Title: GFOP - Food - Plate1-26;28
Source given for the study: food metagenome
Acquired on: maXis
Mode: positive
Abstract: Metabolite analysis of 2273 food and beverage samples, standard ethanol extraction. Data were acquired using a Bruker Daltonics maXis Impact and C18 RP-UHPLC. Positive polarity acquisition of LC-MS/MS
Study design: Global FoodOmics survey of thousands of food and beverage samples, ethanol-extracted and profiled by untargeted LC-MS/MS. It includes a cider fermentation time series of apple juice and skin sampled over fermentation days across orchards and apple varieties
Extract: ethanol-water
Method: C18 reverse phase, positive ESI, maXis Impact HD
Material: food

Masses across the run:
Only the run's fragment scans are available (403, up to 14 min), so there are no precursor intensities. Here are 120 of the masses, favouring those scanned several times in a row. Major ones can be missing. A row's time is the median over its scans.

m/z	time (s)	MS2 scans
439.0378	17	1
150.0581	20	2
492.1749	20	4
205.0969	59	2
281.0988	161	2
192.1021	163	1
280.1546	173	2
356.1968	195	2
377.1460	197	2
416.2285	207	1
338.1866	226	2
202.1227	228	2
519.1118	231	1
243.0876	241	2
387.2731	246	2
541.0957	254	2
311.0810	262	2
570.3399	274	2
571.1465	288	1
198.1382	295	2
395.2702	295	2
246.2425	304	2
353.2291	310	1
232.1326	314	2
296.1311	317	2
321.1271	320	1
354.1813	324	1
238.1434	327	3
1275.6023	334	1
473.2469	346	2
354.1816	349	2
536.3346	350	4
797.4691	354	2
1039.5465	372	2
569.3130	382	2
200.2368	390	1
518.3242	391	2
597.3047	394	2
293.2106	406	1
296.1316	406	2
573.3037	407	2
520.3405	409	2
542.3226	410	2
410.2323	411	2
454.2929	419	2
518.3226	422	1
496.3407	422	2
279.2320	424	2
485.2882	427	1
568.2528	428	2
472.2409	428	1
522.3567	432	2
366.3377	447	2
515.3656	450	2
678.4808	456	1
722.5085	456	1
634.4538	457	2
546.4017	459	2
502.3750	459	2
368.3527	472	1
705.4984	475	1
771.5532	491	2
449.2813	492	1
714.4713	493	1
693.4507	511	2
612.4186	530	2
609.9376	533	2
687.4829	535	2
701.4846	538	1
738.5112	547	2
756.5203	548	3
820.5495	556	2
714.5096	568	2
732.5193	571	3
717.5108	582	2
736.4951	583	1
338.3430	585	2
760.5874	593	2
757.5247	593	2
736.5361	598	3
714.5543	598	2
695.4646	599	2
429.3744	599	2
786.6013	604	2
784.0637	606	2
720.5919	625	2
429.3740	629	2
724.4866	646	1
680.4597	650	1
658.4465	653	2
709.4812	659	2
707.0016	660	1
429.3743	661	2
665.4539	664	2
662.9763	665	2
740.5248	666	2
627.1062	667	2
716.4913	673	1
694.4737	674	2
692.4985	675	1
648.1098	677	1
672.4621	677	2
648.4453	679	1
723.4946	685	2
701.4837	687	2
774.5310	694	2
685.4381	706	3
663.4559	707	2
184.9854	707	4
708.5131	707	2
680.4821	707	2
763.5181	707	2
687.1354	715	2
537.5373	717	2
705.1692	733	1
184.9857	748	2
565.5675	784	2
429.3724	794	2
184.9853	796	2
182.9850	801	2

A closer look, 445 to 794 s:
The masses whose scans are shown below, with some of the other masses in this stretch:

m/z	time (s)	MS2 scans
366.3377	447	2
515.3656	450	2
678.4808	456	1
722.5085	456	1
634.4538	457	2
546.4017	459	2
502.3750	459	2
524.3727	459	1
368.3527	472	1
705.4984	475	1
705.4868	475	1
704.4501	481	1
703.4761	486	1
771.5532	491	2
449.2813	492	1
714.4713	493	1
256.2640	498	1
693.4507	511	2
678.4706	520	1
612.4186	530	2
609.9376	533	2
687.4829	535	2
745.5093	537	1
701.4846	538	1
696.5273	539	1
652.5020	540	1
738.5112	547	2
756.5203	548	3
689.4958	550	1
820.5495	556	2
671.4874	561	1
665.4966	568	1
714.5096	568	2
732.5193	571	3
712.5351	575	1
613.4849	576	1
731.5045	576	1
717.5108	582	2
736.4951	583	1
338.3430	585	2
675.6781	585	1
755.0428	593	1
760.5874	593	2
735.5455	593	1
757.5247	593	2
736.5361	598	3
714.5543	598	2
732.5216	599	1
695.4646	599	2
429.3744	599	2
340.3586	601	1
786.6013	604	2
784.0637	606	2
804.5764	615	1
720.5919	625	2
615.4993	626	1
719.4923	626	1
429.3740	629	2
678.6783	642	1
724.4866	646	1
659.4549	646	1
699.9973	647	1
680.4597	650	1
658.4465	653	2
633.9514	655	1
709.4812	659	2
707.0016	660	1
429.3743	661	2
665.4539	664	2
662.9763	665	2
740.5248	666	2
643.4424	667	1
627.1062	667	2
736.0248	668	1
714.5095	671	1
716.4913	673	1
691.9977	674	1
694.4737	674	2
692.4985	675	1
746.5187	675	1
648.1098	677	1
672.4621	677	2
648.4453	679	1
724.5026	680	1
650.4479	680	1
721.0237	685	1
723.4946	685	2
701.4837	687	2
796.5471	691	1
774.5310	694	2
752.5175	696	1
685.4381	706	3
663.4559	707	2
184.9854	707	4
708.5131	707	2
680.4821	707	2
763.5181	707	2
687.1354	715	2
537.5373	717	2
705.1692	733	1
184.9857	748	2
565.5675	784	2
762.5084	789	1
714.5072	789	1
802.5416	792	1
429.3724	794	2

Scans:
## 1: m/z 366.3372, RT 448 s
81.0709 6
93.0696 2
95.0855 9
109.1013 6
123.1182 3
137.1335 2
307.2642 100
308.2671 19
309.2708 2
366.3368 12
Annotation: C23H44NO2+; most likely C23H44NO2 as [M]+. No structure assigned. Estimated probability 0.90.
Assigned peaks: 366.3368 C23H44NO2+ (precursor); 307.2642 C20H35O2+ loss of C3H9N; 109.1013 C8H13+; 95.0855 C7H11+

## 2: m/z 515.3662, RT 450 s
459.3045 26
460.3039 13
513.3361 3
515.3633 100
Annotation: Best ion formula, uncertain: C39H47+. Estimated probability 0.64.
Assigned peaks: 515.3633 C39H47+ (precursor); 459.3045 C35H39+ loss of C4H8

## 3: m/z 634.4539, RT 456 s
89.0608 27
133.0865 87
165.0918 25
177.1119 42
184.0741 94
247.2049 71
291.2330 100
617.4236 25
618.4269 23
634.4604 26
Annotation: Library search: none. Formula: undetermined. Fragments with one fitting formula: 165.0918 C10H13O2+, 133.0865 C6H13O3+. Commonly read as 133.0865 (polyethylene glycol unit), though other structures fit.

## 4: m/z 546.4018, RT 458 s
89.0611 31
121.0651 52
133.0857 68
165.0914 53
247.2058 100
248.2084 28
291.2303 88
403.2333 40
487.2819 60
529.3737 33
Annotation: [M+NH4]+ of C29H52O8; a weak lead is CCCCCCCCCc1ccc(OCCOCCOCCOCCOCCOCCOCCO)cc1 or something close to it. Estimated probability 0.52.
Possible structures for C29H52O8 [M+NH4]+ (probability): CCCCCCCCCc1ccc(OCCOCCOCCOCCOCCOCCOCCO)cc1 (0.24); CCCCCCC(C)(C)c1ccc(OCCOCCOCCOCCOCCOCCOCCO)cc1 (0.21); CCCCCCCCCc1ccccc1OCCOCCOCCOCCOCCOCCOCCO (0.04); other (0.51)
Assigned peaks: 529.3737 C29H53O8+ loss of NH3; 403.2333 C20H35O8+; 291.2303 C19H31O2+; 247.2058 C17H27O+; 165.0914 C10H13O2+; 121.0651 C8H9O+

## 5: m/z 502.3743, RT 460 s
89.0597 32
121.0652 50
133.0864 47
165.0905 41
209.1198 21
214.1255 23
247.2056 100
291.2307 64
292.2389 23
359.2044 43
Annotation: Composition C27H52NO7+; not identified further. Estimated probability 1.00. Likely class: Benzene and substituted derivatives.
Assigned peaks: 359.2044 C18H31O7+; 292.2389 C19H32O2+•; 247.2056 C17H27O+; 209.1198 C15H15N+•; 165.0905 C10H13O2+; 121.0652 C8H9O+

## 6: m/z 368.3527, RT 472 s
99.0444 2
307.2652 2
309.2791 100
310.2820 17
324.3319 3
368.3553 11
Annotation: Best ion formula, uncertain: C23H46NO2+. A better scan would help confirm this. Estimated probability 0.85.
Assigned peaks: 368.3553 C23H46NO2+ (precursor); 309.2791 C20H37O2+ loss of C3H9N

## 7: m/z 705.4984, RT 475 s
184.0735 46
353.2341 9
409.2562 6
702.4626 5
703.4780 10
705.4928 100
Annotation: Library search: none. Tentative formulas, best first: C38H75O7P2+ 0.17.

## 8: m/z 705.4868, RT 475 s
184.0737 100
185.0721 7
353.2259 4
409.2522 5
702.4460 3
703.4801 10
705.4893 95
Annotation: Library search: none. Tentative formulas, best first: C41H70O7P+ 0.11.

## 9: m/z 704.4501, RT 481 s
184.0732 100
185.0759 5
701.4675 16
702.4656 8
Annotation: Probably PS 30:2, C36H66NO10P, as [M+H]+. A better scan would help confirm this. Estimated probability 0.78.
Assigned peaks: 184.0732 C5H15NO4P+

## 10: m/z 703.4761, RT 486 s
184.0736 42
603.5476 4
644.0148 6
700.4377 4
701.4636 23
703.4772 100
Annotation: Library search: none. Tentative formulas, best first: C39H68NaO9+ 0.08.

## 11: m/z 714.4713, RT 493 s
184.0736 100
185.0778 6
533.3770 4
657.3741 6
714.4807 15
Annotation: C38H69NO9P+; most likely C38H68NO9P as [M+H]+. No structure assigned. Estimated probability 0.81.
Assigned peaks: 184.0736 C5H15NO4P+

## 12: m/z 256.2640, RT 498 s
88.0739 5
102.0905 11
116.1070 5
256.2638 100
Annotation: [M+H]+ of C16H33NO; a weak lead is Palmitamide, CCCCCCCCCCCCCCCC(N)=O or something close to it. Estimated probability 0.62. Likely class: Fatty Acyls.
Possible structures for C16H33NO [M+H]+ (probability): Palmitamide, CCCCCCCCCCCCCCCC(N)=O (0.44); other (0.56)
Assigned peaks: 256.2638 C16H34NO+ (precursor); 116.1070 C6H14NO+; 102.0905 C5H12NO+

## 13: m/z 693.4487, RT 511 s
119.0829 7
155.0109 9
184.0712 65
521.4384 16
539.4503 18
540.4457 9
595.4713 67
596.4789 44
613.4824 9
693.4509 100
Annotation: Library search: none. Formula: undetermined. Neutral losses: HPO3 to 613.4824, H3PO4 to 595.4713.

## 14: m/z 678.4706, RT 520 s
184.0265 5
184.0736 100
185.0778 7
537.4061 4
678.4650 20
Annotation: C35H69NO9P+; most likely C35H68NO9P as [M+H]+. No structure assigned. Estimated probability 0.72. Likely class: Glycerophospholipids.
Assigned peaks: 678.4650 C35H69NO9P+ (precursor); 184.0736 C5H15NO4P+

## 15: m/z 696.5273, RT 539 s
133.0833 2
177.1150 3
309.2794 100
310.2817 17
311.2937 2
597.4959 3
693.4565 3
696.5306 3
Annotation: [M+NH4]+ of C36H70O11; a weak lead is CCCCCCCCC=CCCCCCCCC(=O)OCCOCCOCCOCCOCCOCCOCCOCCOCCO or something close to it. Estimated probability 0.56.
Assigned peaks: 696.5306 C36H74NO11+ (precursor); 309.2794 C20H37O2+

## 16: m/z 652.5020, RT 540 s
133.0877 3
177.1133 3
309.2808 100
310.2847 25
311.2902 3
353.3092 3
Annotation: Composition C34H70NO10+; not identified further.

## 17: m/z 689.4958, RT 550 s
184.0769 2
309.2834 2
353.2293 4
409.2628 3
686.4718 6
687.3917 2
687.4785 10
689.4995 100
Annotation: Best ion formula, uncertain: C39H70NaO8+. A better scan would help confirm this.

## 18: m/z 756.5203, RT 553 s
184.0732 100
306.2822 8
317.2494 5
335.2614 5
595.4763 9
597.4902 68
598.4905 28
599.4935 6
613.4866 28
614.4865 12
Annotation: Best ion formula, uncertain: C41H75NO9P+. Estimated probability 0.65.
Assigned peaks: 614.4865 C39H66O5+•; 597.4902 C39H65O4+; 317.2494 C21H33O2+; 184.0732 C5H15NO4P+

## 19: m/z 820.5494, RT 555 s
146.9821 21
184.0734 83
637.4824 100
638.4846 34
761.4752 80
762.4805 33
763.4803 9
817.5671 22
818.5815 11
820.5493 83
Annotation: C44H80NNaO9P+; most likely C44H80NO9P as [M+Na]+. No structure assigned. Estimated probability 0.94. Likely class: Glycerophospholipids.
Assigned peaks: 820.5493 C44H80NNaO9P+ (precursor); 761.4752 C41H71NaO9P+ loss of C3H9N; 146.9821 C2H5NaO4P+

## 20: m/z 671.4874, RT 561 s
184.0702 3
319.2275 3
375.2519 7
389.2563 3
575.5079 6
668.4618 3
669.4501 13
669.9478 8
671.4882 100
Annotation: Best ion formula, uncertain: C39H68NaO7+. A better scan would help confirm this.

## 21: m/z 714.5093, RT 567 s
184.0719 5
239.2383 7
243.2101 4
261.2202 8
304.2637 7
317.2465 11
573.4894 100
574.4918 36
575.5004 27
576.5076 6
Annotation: Composition C39H73NO8P+; not identified further. Estimated probability 1.00. Likely class: Glycerophospholipids.
Assigned peaks: 575.5004 C37H67O4+; 573.4894 C37H65O4+; 317.2465 C21H33O2+; 304.2637 C20H34NO+; 261.2202 C18H29O+; 239.2383 C16H31O+

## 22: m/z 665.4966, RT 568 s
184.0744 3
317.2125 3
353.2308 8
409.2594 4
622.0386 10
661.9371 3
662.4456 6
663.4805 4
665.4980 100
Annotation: Best ion formula, uncertain: C37H70NaO8+. A better scan would help confirm this.

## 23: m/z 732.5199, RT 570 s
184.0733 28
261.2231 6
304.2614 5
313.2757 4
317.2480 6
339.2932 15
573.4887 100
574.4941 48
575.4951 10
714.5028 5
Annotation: Best ion formula, uncertain: C39H75NO9P+. Estimated probability 0.61.
Assigned peaks: 714.5028 C39H73NO8P+ loss of H2O; 573.4887 C37H65O4+; 339.2932 C24H37N+•; 317.2480 C21H33O2+; 184.0733 C5H15NO4P+

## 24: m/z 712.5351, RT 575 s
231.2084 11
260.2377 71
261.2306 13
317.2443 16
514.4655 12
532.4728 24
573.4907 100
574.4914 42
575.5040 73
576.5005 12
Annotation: Tentatively the lipid HexCer 34:3;O3 (C40H73NO9, [M+H]+). Estimated probability 0.65.
Assigned peaks: 576.5005 C36H66NO4+; 575.5040 C37H67O4+; 573.4907 C37H65O4+; 532.4728 C34H62NO3+; 260.2377 C18H30N+

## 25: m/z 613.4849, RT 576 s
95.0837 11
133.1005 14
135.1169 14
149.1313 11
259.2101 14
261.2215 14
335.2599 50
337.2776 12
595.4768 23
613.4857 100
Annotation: Composition C39H65O5+; not identified further. A better scan would help confirm this.

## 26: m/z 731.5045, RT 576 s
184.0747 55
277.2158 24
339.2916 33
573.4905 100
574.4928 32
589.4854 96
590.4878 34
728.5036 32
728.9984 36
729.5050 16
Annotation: Best ion formula, uncertain: C39H73NO9P+. The selected precursor is its M+1 isotope peak. Estimated probability 0.69.

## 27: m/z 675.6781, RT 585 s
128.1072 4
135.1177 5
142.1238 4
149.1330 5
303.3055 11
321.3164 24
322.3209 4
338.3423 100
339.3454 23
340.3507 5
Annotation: Composition C44H87N2O2+; not identified further. Estimated probability 0.99. Likely class: Fatty Acyls.
Assigned peaks: 338.3423 C22H44NO+; 321.3164 C22H41O+; 303.3055 C22H39+; 149.1330 C11H17+; 135.1177 C10H15+; 128.1072 C7H14NO+

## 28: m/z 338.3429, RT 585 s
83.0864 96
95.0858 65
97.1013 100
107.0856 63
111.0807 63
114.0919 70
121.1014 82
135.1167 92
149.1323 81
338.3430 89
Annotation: Composition C22H44NO+; not identified further. Estimated probability 1.00. Likely class: Fatty Acyls.
Assigned peaks: 338.3430 C22H44NO+ (precursor); 149.1323 C11H17+; 135.1167 C10H15+; 121.1014 C9H13+; 114.0919 C6H12NO+; 111.0807 C7H11O+; 107.0856 C8H11+; 97.1013 C7H13+; 95.0858 C7H11+; 83.0864 C6H11+

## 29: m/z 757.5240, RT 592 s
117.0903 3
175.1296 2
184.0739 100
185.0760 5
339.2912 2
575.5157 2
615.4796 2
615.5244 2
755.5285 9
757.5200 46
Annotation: Best ion formula, uncertain: C41H75NO9P+. The selected precursor is its M+1 isotope peak. Estimated probability 0.74.

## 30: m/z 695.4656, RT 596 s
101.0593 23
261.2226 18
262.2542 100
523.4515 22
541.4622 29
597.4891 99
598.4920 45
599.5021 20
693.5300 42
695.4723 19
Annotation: Best ion formula, uncertain: C39H68O8P+. Estimated probability 0.50.
Assigned peaks: 695.4723 C39H68O8P+ (precursor); 599.5021 C39H67O4+ loss of HO4P; 597.4891 C39H65O4+ loss of H3PO4; 541.4622 C36H61O3+; 261.2226 C18H29O+; 101.0593 C5H9O2+

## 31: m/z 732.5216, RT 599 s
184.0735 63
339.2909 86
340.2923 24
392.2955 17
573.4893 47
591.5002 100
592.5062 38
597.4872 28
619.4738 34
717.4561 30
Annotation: Best ion formula, uncertain: C39H75NO9P+. A better scan would help confirm this. Estimated probability 0.75.
Assigned peaks: 597.4872 C32H70O7P+; 591.5002 C37H67O5+; 573.4893 C37H65O4+; 392.2955 C27H38NO+; 339.2909 C21H39O3+; 184.0735 C5H15NO4P+

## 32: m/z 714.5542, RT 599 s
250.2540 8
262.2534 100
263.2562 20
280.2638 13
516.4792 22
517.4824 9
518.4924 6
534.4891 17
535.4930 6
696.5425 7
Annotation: Tentatively the lipid HexCer 34:2;O3 (C40H75NO9, [M+H]+). Estimated probability 0.53.
Assigned peaks: 696.5425 C40H74NO8+ loss of H2O; 534.4891 C34H64NO3+; 518.4924 C34H64NO2+; 516.4792 C34H62NO2+; 280.2638 C18H34NO+; 262.2534 C18H32N+; 250.2540 C17H32N+

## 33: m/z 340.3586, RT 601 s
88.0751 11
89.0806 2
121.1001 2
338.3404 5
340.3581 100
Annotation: Best ion formula, uncertain: C22H46NO+. Estimated probability 0.84.
Possible structures for C22H45NO [M+H]+ (probability): Docosanamide, CCCCCCCCCCCCCCCCCCCCCC(N)=O (0.22); other (0.78)
Assigned peaks: 340.3581 C22H46NO+ (precursor); 88.0751 C4H10NO+

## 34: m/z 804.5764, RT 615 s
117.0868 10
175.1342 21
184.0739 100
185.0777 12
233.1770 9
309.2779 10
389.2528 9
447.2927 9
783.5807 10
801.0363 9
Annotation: Best ion formula, uncertain: C43H83NO10P+. Estimated probability 0.75. Likely class: Glycerophospholipids.
Assigned peaks: 389.2528 C20H37O7+; 309.2779 C20H37O2+; 184.0739 C5H15NO4P+

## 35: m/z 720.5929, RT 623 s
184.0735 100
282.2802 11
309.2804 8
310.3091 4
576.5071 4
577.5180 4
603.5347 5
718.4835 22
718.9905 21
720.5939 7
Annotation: Lipid: PC O-32:0 (C40H82NO7P, [M+H]+).
Assigned peaks: 720.5939 C40H83NO7P+ (precursor); 603.5347 C39H71O4+; 309.2804 C20H37O2+; 282.2802 C18H36NO+; 184.0735 C5H15NO4P+

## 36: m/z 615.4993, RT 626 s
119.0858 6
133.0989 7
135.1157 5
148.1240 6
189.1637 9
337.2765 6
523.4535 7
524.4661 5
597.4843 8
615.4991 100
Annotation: Composition C39H67O5+; not identified further.

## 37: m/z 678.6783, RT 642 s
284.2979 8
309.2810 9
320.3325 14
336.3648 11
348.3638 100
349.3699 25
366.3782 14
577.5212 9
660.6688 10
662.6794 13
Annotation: Probably Cer 44:1;O2, C44H87NO3, as [M+H]+. Estimated probability 0.70.
Assigned peaks: 660.6688 C44H86NO2+ loss of H2O; 348.3638 C24H46N+; 320.3325 C22H42N+

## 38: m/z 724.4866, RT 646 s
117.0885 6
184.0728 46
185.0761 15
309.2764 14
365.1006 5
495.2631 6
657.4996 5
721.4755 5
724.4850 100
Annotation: Best ion formula, uncertain: C38H72NNaO8P+. This ion alone may not settle the call. Estimated probability 0.56.
Assigned peaks: 724.4850 C38H72NNaO8P+ (precursor); 309.2764 C18H38NaO2+

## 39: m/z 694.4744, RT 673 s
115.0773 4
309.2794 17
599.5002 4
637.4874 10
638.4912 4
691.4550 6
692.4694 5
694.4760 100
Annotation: Tentatively the lipid PE O-32:3 (C37H70NO7P, [M+Na]+). This ion alone may not settle the call. Estimated probability 0.51.
Assigned peaks: 599.5002 C37H68NaO4+ loss of H2NO3P; 309.2794 C20H37O2+

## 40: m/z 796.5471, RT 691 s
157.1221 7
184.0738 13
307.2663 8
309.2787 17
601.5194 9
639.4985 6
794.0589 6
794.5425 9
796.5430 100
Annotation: Best ion formula, uncertain: C44H79NO9P+. Estimated probability 0.61.
Assigned peaks: 796.5430 C44H79NO9P+ (precursor); 601.5194 C39H69O4+; 309.2787 C20H37O2+; 184.0738 C5H15NO4P+; 157.1221 C9H17O2+

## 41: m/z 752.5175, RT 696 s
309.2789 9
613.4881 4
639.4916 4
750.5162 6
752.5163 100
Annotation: Best ion formula, uncertain: C49H71NO3P+.

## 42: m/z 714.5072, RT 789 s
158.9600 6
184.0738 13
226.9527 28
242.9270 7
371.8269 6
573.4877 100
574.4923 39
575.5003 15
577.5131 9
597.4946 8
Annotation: Composition C39H73NO8P+; not identified further. Estimated probability 0.99. Likely class: Glycerophospholipids.
Assigned peaks: 575.5003 C37H67O4+; 573.4877 C37H65O4+; 184.0738 C5H15NO4P+

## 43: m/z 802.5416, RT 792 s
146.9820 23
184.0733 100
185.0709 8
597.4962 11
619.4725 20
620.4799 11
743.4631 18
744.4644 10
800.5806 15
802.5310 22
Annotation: Best ion formula, uncertain: C44H78NNaO8P+. Estimated probability 0.87. Likely class: Glycerophospholipids.
Assigned peaks: 802.5310 C44H78NNaO8P+ (precursor); 743.4631 C41H69NaO8P+ loss of C3H9N; 597.4962 C34H71NaO4P+; 146.9820 C2H5NaO4P+

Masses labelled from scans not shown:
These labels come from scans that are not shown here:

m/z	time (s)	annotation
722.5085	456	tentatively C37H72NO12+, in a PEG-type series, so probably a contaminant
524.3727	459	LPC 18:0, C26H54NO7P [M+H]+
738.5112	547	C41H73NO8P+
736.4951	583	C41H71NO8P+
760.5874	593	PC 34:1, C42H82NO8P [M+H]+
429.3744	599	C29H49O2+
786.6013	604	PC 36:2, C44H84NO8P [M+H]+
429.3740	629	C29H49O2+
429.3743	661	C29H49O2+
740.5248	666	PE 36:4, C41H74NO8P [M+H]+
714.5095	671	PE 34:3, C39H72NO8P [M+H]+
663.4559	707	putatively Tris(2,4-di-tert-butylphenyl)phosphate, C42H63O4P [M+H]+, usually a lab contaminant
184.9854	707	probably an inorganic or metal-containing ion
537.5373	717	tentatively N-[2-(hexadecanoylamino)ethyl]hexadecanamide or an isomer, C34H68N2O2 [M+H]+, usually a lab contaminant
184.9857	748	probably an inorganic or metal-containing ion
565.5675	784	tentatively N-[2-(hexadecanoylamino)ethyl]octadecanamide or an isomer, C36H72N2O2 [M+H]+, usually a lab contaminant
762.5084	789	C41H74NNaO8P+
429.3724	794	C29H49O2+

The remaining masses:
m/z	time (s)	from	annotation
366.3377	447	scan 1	probably C23H44NO2 [M]+
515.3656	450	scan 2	tentatively C39H47+
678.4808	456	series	likely an ethoxylated polymer, one of a series 44.026 Da apart in neutral mass
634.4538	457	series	likely an ethoxylated polymer, one of a series 44.026 Da apart in neutral mass
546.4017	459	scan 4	tentatively CCCCCCCCCc1ccc(OCCOCCOCCOCCOCCOCCOCCO)cc1 or an isomer, C29H52O8 [M+NH4]+, usually a lab contaminant
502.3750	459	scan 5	C27H52NO7+, in a PEG-type series, so probably a contaminant
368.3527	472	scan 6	tentatively C23H46NO2+
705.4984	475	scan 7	unknown
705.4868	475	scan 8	unknown
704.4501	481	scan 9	likely PS 30:2, C36H66NO10P [M+H]+
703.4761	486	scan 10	unknown
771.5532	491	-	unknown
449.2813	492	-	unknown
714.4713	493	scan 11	probably C38H68NO9P [M+H]+
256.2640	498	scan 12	tentatively Palmitamide or an isomer, C16H33NO [M+H]+, usually a lab contaminant
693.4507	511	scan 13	unknown
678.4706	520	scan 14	probably C35H68NO9P [M+H]+
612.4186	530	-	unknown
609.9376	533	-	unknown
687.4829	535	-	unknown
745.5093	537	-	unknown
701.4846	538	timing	probably [M+Na]+ of the molecule that gives 696.5273 (C36H70O11), usually a lab contaminant
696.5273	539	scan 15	tentatively CCCCCCCCC=CCCCCCCCC(=O)OCCOCCOCCOCCOCCOCCOCCOCCOCCO or an isomer, C36H70O11 [M+NH4]+, usually a lab contaminant
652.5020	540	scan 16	probably C34H70NO10+
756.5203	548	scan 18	tentatively C41H75NO9P+
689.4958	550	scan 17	tentatively C39H70NaO8+
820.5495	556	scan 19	probably C44H80NO9P [M+Na]+
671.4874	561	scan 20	tentatively C39H68NaO7+
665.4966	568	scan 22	tentatively C37H70NaO8+
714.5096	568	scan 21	C39H73NO8P+
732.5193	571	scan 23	tentatively C39H75NO9P+
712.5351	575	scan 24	tentatively HexCer 34:3;O3, C40H73NO9 [M+H]+
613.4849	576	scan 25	probably C39H65O5+
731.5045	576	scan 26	perhaps an isotope peak of C39H73NO9P+
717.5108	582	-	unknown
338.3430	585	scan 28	C22H44NO+
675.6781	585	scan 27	C44H87N2O2+
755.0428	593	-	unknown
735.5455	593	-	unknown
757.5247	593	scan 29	perhaps an isotope peak of C41H75NO9P+
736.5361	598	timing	probably [M+Na]+ of the molecule that gives 714.5543 (tentatively HexCer 34:2;O3)
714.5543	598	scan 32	tentatively HexCer 34:2;O3, C40H75NO9 [M+H]+
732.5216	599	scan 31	tentatively C39H75NO9P+
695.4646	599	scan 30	tentatively C39H68O8P+
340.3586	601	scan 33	tentatively C22H46NO+
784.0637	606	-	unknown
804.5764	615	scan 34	tentatively C43H83NO10P+
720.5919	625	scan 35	PC O-32:0, C40H82NO7P [M+H]+
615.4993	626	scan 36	probably C39H67O5+
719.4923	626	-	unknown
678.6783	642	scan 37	likely Cer 44:1;O2, C44H87NO3 [M+H]+
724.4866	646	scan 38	tentatively C38H72NNaO8P+
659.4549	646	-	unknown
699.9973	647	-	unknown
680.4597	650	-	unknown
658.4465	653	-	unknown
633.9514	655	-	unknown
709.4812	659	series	likely an ethoxylated polymer, one of a series 44.026 Da apart in neutral mass
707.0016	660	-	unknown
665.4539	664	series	likely an ethoxylated polymer, one of a series 44.026 Da apart in neutral mass
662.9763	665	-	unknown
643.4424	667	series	likely an ethoxylated polymer, one of a series 44.026 Da apart in neutral mass
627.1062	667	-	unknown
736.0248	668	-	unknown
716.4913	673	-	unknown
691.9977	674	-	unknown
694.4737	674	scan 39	tentatively PE O-32:3, C37H70NO7P [M+Na]+
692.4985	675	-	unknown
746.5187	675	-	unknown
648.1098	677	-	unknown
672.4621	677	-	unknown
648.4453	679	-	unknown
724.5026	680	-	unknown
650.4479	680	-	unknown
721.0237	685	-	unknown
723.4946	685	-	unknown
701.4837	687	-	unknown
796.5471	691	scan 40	tentatively C44H79NO9P+
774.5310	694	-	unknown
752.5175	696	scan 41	tentatively C49H71NO3P+
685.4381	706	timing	probably [M+Na]+ of the molecule that gives 663.4559 (putatively Tris(2,4-di-tert-butylphenyl)phosphate), usually a lab contaminant
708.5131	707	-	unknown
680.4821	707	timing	probably [M+NH4]+ of the molecule that gives 663.4559 (putatively Tris(2,4-di-tert-butylphenyl)phosphate), usually a lab contaminant
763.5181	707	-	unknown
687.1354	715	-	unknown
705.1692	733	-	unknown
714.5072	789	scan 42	C39H73NO8P+
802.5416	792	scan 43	tentatively C44H78NNaO8P+

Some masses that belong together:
- At 539 s, 2 masses probably come from one molecule, tentatively CCCCCCCCC=CCCCCCCCC(=O)OCCOCCOCCOCCOCCOCCOCCOCCOCCO or an isomer (C36H70O11), usually a lab contaminant: 696.5273 [M+NH4]+ and 701.4846 [M+Na]+.
- At 598 s, 2 masses probably come from one molecule, tentatively HexCer 34:2;O3 (C40H75NO9): 714.5543 [M+H]+ and 736.5361 [M+Na]+.
- At 707 s, 3 masses probably come from one molecule, putatively Tris(2,4-di-tert-butylphenyl)phosphate (C42H63O4P), usually a lab contaminant: 663.4559 [M+H]+, 685.4381 [M+Na]+ and 680.4821 [M+NH4]+.